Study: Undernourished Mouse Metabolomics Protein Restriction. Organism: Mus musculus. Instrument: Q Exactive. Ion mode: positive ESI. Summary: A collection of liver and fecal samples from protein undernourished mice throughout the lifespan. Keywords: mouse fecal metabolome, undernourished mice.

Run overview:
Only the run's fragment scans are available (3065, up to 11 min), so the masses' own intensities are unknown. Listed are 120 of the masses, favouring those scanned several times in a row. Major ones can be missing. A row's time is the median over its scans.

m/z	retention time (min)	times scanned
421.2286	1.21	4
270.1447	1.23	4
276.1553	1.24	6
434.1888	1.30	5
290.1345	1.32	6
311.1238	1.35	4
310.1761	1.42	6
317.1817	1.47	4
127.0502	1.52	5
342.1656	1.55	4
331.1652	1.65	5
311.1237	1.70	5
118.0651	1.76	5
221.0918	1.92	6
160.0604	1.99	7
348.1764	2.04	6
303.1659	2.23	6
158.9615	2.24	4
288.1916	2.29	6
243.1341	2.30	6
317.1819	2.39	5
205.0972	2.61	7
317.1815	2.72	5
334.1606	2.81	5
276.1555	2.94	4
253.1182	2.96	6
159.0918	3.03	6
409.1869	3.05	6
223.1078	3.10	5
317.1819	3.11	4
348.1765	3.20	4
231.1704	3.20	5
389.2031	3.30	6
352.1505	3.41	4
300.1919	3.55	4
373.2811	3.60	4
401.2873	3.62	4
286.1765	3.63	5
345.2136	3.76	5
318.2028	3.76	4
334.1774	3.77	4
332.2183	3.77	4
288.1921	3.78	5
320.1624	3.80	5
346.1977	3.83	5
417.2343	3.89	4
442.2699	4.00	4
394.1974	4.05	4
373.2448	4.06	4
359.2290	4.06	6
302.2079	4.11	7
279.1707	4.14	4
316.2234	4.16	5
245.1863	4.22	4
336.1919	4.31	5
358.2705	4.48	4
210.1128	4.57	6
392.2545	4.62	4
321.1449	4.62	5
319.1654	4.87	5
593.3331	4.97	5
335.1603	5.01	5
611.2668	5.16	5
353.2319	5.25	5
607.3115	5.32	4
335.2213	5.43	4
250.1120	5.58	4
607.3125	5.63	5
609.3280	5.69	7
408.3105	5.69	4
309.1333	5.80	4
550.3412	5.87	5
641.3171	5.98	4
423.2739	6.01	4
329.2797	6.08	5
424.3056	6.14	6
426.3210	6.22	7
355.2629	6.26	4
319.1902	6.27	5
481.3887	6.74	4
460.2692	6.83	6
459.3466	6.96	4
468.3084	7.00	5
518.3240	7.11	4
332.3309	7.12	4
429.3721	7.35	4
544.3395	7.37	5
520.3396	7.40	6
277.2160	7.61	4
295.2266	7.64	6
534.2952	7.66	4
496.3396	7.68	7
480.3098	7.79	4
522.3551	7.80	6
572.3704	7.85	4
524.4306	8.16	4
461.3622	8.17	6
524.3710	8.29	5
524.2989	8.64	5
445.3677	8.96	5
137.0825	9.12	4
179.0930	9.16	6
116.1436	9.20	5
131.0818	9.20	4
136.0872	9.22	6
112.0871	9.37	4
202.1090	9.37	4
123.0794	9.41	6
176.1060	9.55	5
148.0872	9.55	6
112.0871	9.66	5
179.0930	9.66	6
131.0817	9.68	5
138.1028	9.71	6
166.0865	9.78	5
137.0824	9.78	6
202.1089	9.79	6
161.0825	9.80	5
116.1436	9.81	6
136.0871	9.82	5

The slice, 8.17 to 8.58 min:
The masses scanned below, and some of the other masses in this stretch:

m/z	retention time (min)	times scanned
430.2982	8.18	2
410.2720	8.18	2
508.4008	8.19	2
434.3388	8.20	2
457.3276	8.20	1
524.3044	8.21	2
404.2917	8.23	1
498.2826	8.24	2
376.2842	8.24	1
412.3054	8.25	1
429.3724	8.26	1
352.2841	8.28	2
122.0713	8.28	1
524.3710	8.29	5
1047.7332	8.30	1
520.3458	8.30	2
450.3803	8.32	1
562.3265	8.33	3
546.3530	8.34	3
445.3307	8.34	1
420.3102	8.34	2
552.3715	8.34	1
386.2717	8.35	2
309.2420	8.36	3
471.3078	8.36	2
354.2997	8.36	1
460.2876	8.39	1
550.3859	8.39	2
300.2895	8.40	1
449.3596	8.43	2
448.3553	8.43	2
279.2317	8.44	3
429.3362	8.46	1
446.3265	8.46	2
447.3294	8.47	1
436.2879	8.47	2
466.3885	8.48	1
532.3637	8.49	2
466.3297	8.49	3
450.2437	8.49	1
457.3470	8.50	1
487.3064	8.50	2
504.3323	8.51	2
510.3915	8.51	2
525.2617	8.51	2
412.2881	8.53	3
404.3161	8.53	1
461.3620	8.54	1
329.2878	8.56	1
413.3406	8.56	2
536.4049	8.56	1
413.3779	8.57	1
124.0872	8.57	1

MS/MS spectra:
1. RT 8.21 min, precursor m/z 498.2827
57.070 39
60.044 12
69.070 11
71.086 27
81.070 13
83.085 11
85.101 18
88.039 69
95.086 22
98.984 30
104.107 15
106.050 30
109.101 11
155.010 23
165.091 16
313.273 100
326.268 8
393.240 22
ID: A weak lead: LPS 16:0, C22H44NO9P, [M+H]+. Confidence 0.61.
Peaks: 57.070 = C4H9+; 60.044 = C2H6NO+; 69.070 = C5H9+; 71.086 = C5H11+; 81.070 = C6H9+; 83.085 = C6H11+; 85.101 = C6H13+; 88.039 = C3H6NO2+; 95.086 = C7H11+; 98.984 = H4O4P+; 104.107 = C5H14NO+; 106.050 = C3H8NO3+; 109.101 = C8H13+; 155.010 = C3H8O5P+; 165.091 = C10H13O2+; 313.273 = C19H37O3+; 326.268 = C19H36NO3+; 393.240 = C19H38O6P+

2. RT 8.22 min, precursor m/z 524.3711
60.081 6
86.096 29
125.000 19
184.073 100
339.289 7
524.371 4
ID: Level 3: LPC 18:0 | C26H54NO7P | [M+H]+.
Peaks: 60.081 = C3H10N+; 86.096 = C5H12N+; 125.000 = C2H6O4P+; 184.073 = C5H15NO4P+; 339.289 = C21H39O3+; 524.371 = C26H55NO7P+ precursor

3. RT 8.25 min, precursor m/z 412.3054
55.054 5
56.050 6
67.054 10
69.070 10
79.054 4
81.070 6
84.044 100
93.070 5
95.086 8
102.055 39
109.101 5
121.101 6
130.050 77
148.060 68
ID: A weak lead: FA 18:1 amide of glutamic acid, C23H41NO5, [M+H]+. Confidence 0.52.
Peaks: 55.054 = C4H7+; 56.050 = C3H6N+; 67.054 = C5H7+; 69.070 = C5H9+; 79.054 = C6H7+; 81.070 = C6H9+; 84.044 = C4H6NO+; 93.070 = C7H9+; 95.086 = C7H11+; 102.055 = C4H8NO2+; 109.101 = C8H13+; 121.101 = C9H13+; 130.050 = C5H8NO3+; 148.060 = C5H10NO4+

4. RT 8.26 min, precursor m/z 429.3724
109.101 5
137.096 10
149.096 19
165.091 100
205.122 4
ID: Composition C29H49O2+; not identified further. Confidence 0.96.
Peaks: 109.101 = C8H13+; 137.096 = C9H13O+; 149.096 = C10H13O+; 165.091 = C10H13O2+; 205.122 = C13H17O2+

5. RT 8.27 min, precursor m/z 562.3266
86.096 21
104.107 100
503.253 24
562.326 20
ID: Elutes with scan 2, and together they fit one molecule, C26H54NO7P, as [M+H]+ there and [M+K]+ here. A weak lead: LPC 18:0, C26H54NO7P, [M+K]+. Confidence 0.56.
Peaks: 86.096 = C5H12N+; 104.107 = C5H14NO+; 503.253 = C23H45KO7P+; 562.326 = C26H54KNO7P+ precursor

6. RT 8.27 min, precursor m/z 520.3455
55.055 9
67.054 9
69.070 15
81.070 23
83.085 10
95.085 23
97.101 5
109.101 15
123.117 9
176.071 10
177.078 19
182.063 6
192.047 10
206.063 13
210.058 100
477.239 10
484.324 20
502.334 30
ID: Level 4: C30H50NO4S+.
Peaks: 55.055 = C4H7+; 67.054 = C5H7+; 69.070 = C5H9+; 81.070 = C6H9+; 83.085 = C6H11+; 95.085 = C7H11+; 97.101 = C7H13+; 109.101 = C8H13+; 123.117 = C9H15+; 176.071 = C10H10NO2+; 177.078 = C10H11NO2+•; 182.063 = C9H12NOS+; 192.047 = C10H10NOS+; 206.063 = C11H12NOS+; 210.058 = C10H12NO2S+; 484.324 = C30H46NO2S+; 502.334 = C30H48NO3S+

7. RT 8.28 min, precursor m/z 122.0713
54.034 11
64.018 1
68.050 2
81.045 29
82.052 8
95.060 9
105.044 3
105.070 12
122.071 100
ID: Composition C6H8N3+; not identified further. Confidence 1.00.
Peaks: 54.034 = C3H4N+; 64.018 = C4H2N+; 68.050 = C4H6N+; 81.045 = C4H5N2+; 95.060 = C5H7N2+; 105.044 = C6H5N2+; 122.071 = C6H8N3+ precursor

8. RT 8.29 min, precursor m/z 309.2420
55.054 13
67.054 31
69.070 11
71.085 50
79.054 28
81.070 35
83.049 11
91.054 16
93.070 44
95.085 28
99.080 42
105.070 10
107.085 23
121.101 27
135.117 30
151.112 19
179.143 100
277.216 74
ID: Composition C19H33O3+; not identified further. Confidence 1.00. Class: Fatty Acyls.
Peaks: 55.054 = C4H7+; 67.054 = C5H7+; 69.070 = C5H9+; 71.085 = C5H11+; 79.054 = C6H7+; 81.070 = C6H9+; 83.049 = C5H7O+; 91.054 = C7H7+; 93.070 = C7H9+; 95.085 = C7H11+; 99.080 = C6H11O+; 105.070 = C8H9+; 107.085 = C8H11+; 121.101 = C9H13+; 135.117 = C10H15+; 151.112 = C10H15O+; 179.143 = C12H19O+; 277.216 = C18H29O2+

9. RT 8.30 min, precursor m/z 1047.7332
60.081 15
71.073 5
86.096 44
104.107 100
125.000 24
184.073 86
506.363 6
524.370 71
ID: Elutes with scan 2, and the two masses fit one molecule, C26H54NO7P, as [M+H]+ there and [2M+H]+ here. That would make the ion C52H109N2O14P2+.
Peaks: 60.081 = C3H10N+; 86.096 = C5H12N+; 104.107 = C5H14NO+; 125.000 = C2H6O4P+; 184.073 = C5H15NO4P+; 506.363 = C33H48NO3+

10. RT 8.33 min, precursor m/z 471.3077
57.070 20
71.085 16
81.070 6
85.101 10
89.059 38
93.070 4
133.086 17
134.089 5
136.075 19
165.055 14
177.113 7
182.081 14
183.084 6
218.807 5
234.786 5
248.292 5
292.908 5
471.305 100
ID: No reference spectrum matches. Formula candidates: C24H43N2O7+ 0.09. Low-mass fragments fit 136.075 C8H10NO+, 133.086 C6H13O3+, 93.070 C7H9+, 89.059 C4H9O2+, 85.101 C6H13+, 81.070 C6H9+, 71.085 C5H11+, 57.070 C4H9+. Commonly read as 136.075 (tyrosine immonium), 133.086 (polyethylene glycol unit), 89.059 (polyethylene glycol unit), though other structures fit.

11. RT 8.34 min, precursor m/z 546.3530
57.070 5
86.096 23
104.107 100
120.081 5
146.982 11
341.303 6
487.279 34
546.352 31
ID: Comes out with scan 2, and the two masses fit one molecule, C26H54NO7P, as [M+H]+ there and [M+Na]+ here. The ion is then C26H54NNaO7P+.
Peaks: 57.070 = C4H9+; 86.096 = C5H12N+; 104.107 = C5H14NO+; 120.081 = C8H10N+; 146.982 = C2H5NaO4P+; 341.303 = C21H41O3+; 487.279 = C23H45NaO7P+; 546.352 = C26H54NNaO7P+ precursor

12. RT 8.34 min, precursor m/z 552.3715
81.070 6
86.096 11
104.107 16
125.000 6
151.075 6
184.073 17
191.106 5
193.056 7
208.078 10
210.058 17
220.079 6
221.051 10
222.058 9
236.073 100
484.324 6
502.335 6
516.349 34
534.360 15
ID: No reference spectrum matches. Formula candidates: C31H54NO5S+ 0.53. The first would be C31H53NO5S as [M+H]+. Under C31H54NO5S+: fragment formulas: 534.360 C31H52NO4S+, 516.349 C31H50NO3S+, 502.335 C30H48NO3S+, 484.324 C30H46NO2S+, 236.073 C12H14NO2S+, 222.058 C11H12NO2S+, 220.079 C12H14NOS+, 210.058 C10H12NO2S+, 208.078 C11H14NOS+, 191.106 C12H15O2+, 151.075 C9H11O2+, 104.107 C5H14NO+, 86.096 C5H12N+, 81.070 C6H9+. Precursor loses H2O to 534.360, 2 H2O to 516.349.

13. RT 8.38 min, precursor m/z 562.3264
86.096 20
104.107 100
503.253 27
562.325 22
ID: Comes out with scan 2, and the two masses fit one molecule, C26H54NO7P, as [M+H]+ there and [M+K]+ here. A weak lead: LPC 18:0, C26H54NO7P, [M+K]+. Confidence 0.56.
Peaks: 86.096 = C5H12N+; 104.107 = C5H14NO+; 503.253 = C23H45KO7P+; 562.325 = C26H54KNO7P+ precursor

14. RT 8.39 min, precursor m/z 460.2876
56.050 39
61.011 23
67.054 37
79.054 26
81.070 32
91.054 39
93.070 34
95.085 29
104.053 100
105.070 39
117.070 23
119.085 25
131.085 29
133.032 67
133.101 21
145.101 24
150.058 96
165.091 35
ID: A weak lead: FA 22:6 amide of methionine, C27H41NO3S, [M+H]+. Confidence 0.69.
Peaks: 56.050 = C3H6N+; 61.011 = C2H5S+; 67.054 = C5H7+; 79.054 = C6H7+; 81.070 = C6H9+; 91.054 = C7H7+; 93.070 = C7H9+; 95.085 = C7H11+; 104.053 = C4H10NS+; 105.070 = C8H9+; 117.070 = C9H9+; 119.085 = C9H11+; 131.085 = C10H11+; 133.032 = C5H9O2S+; 133.101 = C10H13+; 145.101 = C11H13+; 150.058 = C5H12NO2S+; 165.091 = C10H13O2+

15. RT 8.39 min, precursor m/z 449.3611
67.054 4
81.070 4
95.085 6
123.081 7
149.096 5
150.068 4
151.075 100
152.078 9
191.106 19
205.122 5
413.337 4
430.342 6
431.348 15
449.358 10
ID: C28H49O4+; most likely C28H48O4 as [M+H]+. No structure assigned. A better scan would help confirm this. Confidence 0.85.
Peaks: 67.054 = C5H7+; 81.070 = C6H9+; 95.085 = C7H11+; 123.081 = C8H11O+; 149.096 = C10H13O+; 151.075 = C9H11O2+; 191.106 = C12H15O2+; 205.122 = C13H17O2+; 449.358 = C28H49O4+ precursor

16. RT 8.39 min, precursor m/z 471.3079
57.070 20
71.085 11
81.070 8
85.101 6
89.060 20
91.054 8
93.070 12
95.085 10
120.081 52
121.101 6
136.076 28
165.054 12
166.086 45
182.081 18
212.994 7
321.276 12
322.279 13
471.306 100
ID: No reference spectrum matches. No confident formula. Low-mass fragments fit 136.076 C8H10NO+, 121.101 C9H13+, 120.081 C8H10N+, 95.085 C7H11+, 93.070 C7H9+, 91.054 C7H7+, 89.060 C4H9O2+, 85.101 C6H13+, 81.070 C6H9+, 71.085 C5H11+, 57.070 C4H9+. Commonly read as 136.076 (tyrosine immonium), 120.081 (phenylalanine immonium), 91.054 (benzyl or tropylium), though other structures fit.

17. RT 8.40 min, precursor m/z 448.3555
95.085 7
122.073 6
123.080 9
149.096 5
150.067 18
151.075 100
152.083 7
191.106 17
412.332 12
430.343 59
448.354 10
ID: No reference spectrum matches. Formula candidates: C24H51NO4P+ 0.28. Low-mass fragments fit 123.080 C8H11O+, 95.085 C7H11+.

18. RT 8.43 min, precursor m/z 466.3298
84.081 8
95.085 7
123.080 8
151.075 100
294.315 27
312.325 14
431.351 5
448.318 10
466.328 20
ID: A weak lead: LPE O-18:1, C23H48NO6P, [M+H]+. Confidence 0.69.
Peaks: 84.081 = C5H10N+; 95.085 = C7H11+; 123.080 = C8H11O+; 151.075 = C9H11O2+; 294.315 = C20H40N+; 312.325 = C20H42NO+; 448.318 = C23H47NO5P+; 466.328 = C23H49NO6P+ precursor

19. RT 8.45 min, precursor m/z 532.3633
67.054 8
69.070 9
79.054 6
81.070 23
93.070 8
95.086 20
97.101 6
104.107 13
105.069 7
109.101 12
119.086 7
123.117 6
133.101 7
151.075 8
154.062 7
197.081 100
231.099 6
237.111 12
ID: Best ion formula, uncertain: C31H50NO6+. Confidence 0.53.
Peaks: 67.054 = C5H7+; 69.070 = C5H9+; 79.054 = C6H7+; 81.070 = C6H9+; 93.070 = C7H9+; 95.086 = C7H11+; 97.101 = C7H13+; 105.069 = C8H9+; 109.101 = C8H13+; 119.086 = C9H11+; 123.117 = C9H15+; 133.101 = C10H13+; 151.075 = C9H11O2+; 197.081 = C10H13O4+; 237.111 = C13H17O4+

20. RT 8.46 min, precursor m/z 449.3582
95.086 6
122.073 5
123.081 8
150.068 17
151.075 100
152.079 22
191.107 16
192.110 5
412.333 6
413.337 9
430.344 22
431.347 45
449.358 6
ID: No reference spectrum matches. Formula candidates: C23H49N2O6+ 0.50. Precursor loses H2O to 431.347. Low-mass fragments fit 123.081 C8H11O+, 95.086 C7H11+.

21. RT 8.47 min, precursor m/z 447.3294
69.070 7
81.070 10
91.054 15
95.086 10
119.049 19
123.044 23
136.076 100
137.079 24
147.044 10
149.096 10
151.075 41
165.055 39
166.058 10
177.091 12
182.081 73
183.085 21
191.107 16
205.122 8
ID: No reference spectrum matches. No confident formula. Low-mass fragments fit 149.096 C10H13O+, 136.076 C8H10NO+, 123.044 C7H7O2+, 95.086 C7H11+, 91.054 C7H7+, 81.070 C6H9+, 69.070 C5H9+. Commonly read as 136.076 (tyrosine immonium), 91.054 (benzyl or tropylium), though other structures fit.

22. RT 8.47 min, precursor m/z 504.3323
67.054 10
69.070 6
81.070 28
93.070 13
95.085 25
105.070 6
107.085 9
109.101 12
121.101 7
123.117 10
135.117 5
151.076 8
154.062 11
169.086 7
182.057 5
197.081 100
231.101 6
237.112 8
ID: C29H46NO6+; most likely C29H42O6 as [M+NH4]+. No structure assigned. Confidence 0.88.
Peaks: 67.054 = C5H7+; 69.070 = C5H9+; 81.070 = C6H9+; 93.070 = C7H9+; 95.085 = C7H11+; 105.070 = C8H9+; 107.085 = C8H11+; 109.101 = C8H13+; 121.101 = C9H13+; 123.117 = C9H15+; 135.117 = C10H15+; 151.076 = C9H11O2+; 154.062 = C8H10O3+•; 169.086 = C9H13O3+; 197.081 = C10H13O4+; 231.101 = C14H15O3+; 237.112 = C13H17O4+

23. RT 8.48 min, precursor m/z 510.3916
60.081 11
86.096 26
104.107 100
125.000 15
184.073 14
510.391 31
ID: C26H57NO6P+; most likely C26H56NO6P as [M+H]+. No structure assigned. Confidence 0.91.
Peaks: 60.081 = C3H10N+; 86.096 = C5H12N+; 104.107 = C5H14NO+; 125.000 = C2H6O4P+; 184.073 = C5H15NO4P+; 510.391 = C26H57NO6P+ precursor

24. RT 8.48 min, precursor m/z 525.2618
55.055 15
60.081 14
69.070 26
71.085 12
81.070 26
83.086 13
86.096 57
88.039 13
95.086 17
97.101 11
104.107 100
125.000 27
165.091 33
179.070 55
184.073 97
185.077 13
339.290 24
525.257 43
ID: Appears at about the same time as scan 22, and the two masses fit one molecule, C29H42O6, as [M+NH4]+ there and [M+K]+ here. From this scan alone: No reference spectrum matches. No confident formula. Low-mass fragments fit 104.107 C5H14NO+, 97.101 C7H13+, 95.086 C7H11+, 88.039 C3H6NO2+, 86.096 C5H12N+, 83.086 C6H11+, 81.070 C6H9+, 71.085 C5H11+, 69.070 C5H9+, 60.081 C3H10N+, 55.055 C4H7+. Commonly read as 104.107 (choline), though other structures fit.

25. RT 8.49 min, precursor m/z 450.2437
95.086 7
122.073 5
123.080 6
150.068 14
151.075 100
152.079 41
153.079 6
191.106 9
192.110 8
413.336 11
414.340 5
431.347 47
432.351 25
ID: Composition C23H41KNO3S+; not identified further. Another ion of the same compound would help confirm this. Much of the strong signal is not assigned to this ion.

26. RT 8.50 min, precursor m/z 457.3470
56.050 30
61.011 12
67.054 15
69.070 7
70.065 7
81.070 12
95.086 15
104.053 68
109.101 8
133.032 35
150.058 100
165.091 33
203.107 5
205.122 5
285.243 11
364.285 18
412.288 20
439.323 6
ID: Best ion formula, uncertain: C25H49N2O3S+. Confidence 0.71.
Peaks: 56.050 = C3H6N+; 61.011 = C2H5S+; 67.054 = C5H7+; 69.070 = C5H9+; 70.065 = C4H8N+; 81.070 = C6H9+; 95.086 = C7H11+; 104.053 = C4H10NS+; 109.101 = C8H13+; 133.032 = C5H9O2S+; 150.058 = C5H12NO2S+; 165.091 = C10H13O2+; 203.107 = C13H15O2+; 205.122 = C13H17O2+; 285.243 = C17H33O3+; 364.285 = C22H38NO3+; 412.288 = C23H42NO3S+

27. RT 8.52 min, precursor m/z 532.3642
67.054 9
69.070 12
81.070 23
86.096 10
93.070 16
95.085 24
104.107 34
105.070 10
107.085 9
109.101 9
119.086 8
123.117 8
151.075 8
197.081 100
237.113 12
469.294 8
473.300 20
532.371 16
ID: Best ion formula, uncertain: C31H50NO6+. Confidence 0.53.
Peaks: 67.054 = C5H7+; 69.070 = C5H9+; 81.070 = C6H9+; 93.070 = C7H9+; 95.085 = C7H11+; 105.070 = C8H9+; 107.085 = C8H11+; 109.101 = C8H13+; 119.086 = C9H11+; 123.117 = C9H15+; 151.075 = C9H11O2+; 197.081 = C10H13O4+; 237.113 = C13H17O4+; 469.294 = C29H41O5+

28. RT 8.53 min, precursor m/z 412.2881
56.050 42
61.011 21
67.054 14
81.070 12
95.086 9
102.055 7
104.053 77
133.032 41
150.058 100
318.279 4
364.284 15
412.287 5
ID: C23H41NO3S, seen as [M+H]+: FA 18:2 amide of methionine.
Peaks: 56.050 = C3H6N+; 61.011 = C2H5S+; 67.054 = C5H7+; 81.070 = C6H9+; 95.086 = C7H11+; 102.055 = C4H8NO2+; 104.053 = C4H10NS+; 133.032 = C5H9O2S+; 150.058 = C5H12NO2S+; 318.279 = C21H36NO+; 364.284 = C22H38NO3+; 412.287 = C23H42NO3S+ precursor

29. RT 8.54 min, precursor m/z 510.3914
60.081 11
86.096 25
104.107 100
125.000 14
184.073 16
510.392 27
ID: C26H57NO6P+; most likely C26H56NO6P as [M+H]+. No structure assigned. Confidence 0.91.
Peaks: 60.081 = C3H10N+; 86.096 = C5H12N+; 104.107 = C5H14NO+; 125.000 = C2H6O4P+; 184.073 = C5H15NO4P+; 510.392 = C26H57NO6P+ precursor

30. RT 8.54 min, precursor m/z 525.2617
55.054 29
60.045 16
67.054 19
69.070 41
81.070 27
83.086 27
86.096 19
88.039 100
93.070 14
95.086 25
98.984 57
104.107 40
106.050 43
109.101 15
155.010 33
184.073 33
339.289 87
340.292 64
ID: Appears at about the same time as scan 22, and the two masses fit one molecule, C29H42O6, as [M+NH4]+ there and [M+K]+ here. Going by this scan only: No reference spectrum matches. No confident formula. Low-mass fragments fit 109.101 C8H13+, 106.050 C3H8NO3+, 104.107 C5H14NO+, 95.086 C7H11+, 93.070 C7H9+, 88.039 C3H6NO2+, 86.096 C5H12N+, 83.086 C6H11+, 81.070 C6H9+, 69.070 C5H9+, 67.054 C5H7+, 60.045 C2H6NO+, 55.054 C4H7+. Commonly read as 104.107 (choline), though other structures fit.

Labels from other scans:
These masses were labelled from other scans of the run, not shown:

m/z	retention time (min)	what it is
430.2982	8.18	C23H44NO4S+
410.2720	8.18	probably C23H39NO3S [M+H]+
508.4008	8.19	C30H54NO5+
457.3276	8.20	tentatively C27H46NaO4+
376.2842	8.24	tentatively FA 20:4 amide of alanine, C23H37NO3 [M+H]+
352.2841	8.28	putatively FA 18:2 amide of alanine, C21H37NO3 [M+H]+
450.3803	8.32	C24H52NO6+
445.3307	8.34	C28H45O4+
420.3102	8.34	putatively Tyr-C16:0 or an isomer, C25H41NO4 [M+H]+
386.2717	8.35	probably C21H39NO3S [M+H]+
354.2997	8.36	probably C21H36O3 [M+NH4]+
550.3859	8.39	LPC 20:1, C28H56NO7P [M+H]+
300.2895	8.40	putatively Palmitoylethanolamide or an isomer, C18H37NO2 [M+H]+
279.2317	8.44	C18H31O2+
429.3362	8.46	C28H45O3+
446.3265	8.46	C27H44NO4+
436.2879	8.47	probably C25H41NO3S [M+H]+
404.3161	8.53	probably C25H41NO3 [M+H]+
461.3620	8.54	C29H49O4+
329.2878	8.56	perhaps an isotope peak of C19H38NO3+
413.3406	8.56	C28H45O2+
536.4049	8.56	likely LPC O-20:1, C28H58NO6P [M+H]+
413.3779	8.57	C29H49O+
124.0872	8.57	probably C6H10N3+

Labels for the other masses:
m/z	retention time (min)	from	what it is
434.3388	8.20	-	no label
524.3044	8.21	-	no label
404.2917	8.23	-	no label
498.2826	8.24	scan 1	tentatively LPS 16:0, C22H44NO9P [M+H]+
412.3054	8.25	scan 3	tentatively FA 18:1 amide of glutamic acid, C23H41NO5 [M+H]+
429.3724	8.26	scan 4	C29H49O2+
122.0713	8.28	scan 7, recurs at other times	C6H8N3+ (perhaps background, or a peak's tail)
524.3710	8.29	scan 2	LPC 18:0, C26H54NO7P [M+H]+
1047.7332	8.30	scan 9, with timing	probably [2M+H]+ of the molecule that gives 524.3710 (LPC 18:0)
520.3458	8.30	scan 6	C30H50NO4S+
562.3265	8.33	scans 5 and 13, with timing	probably [M+K]+ of the molecule that gives 524.3710 (LPC 18:0)
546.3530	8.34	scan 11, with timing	probably [M+Na]+ of the molecule that gives 524.3710 (LPC 18:0)
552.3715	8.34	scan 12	no label
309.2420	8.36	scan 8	C19H33O3+
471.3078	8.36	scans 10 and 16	no label
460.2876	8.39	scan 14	tentatively FA 22:6 amide of methionine, C27H41NO3S [M+H]+
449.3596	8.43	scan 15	probably C28H48O4 [M+H]+
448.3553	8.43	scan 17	no label
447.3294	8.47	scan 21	no label
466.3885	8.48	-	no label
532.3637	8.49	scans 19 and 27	tentatively C31H50NO6+
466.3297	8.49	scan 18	tentatively LPE O-18:1, C23H48NO6P [M+H]+
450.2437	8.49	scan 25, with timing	probably [M+K]+ of the molecule that gives 412.2881 (putatively FA 18:2 amide of methionine)
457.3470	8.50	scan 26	tentatively C25H49N2O3S+
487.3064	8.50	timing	probably [M+H]+ of the molecule that gives 504.3323 (C29H42O6)
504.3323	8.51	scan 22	probably C29H42O6 [M+NH4]+
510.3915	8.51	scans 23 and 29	probably C26H56NO6P [M+H]+
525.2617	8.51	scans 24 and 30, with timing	probably [M+K]+ of the molecule that gives 504.3323 (C29H42O6)
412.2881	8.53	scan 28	putatively FA 18:2 amide of methionine, C23H41NO3S [M+H]+

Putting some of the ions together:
- At 8.29 min, 4 masses probably come from one molecule, LPC 18:0 (C26H54NO7P): 524.3710 [M+H]+, 546.3530 [M+Na]+, 562.3265 [M+K]+ and 1047.7332 [2M+H]+.
- At 8.51 min, 3 masses probably come from one molecule, C29H42O6: 504.3323 [M+NH4]+, 487.3064 [M+H]+ and 525.2617 [M+K]+.
- At 8.53 min, 2 masses probably come from one molecule, putatively FA 18:2 amide of methionine (C23H41NO3S): 412.2881 [M+H]+ and 450.2437 [M+K]+.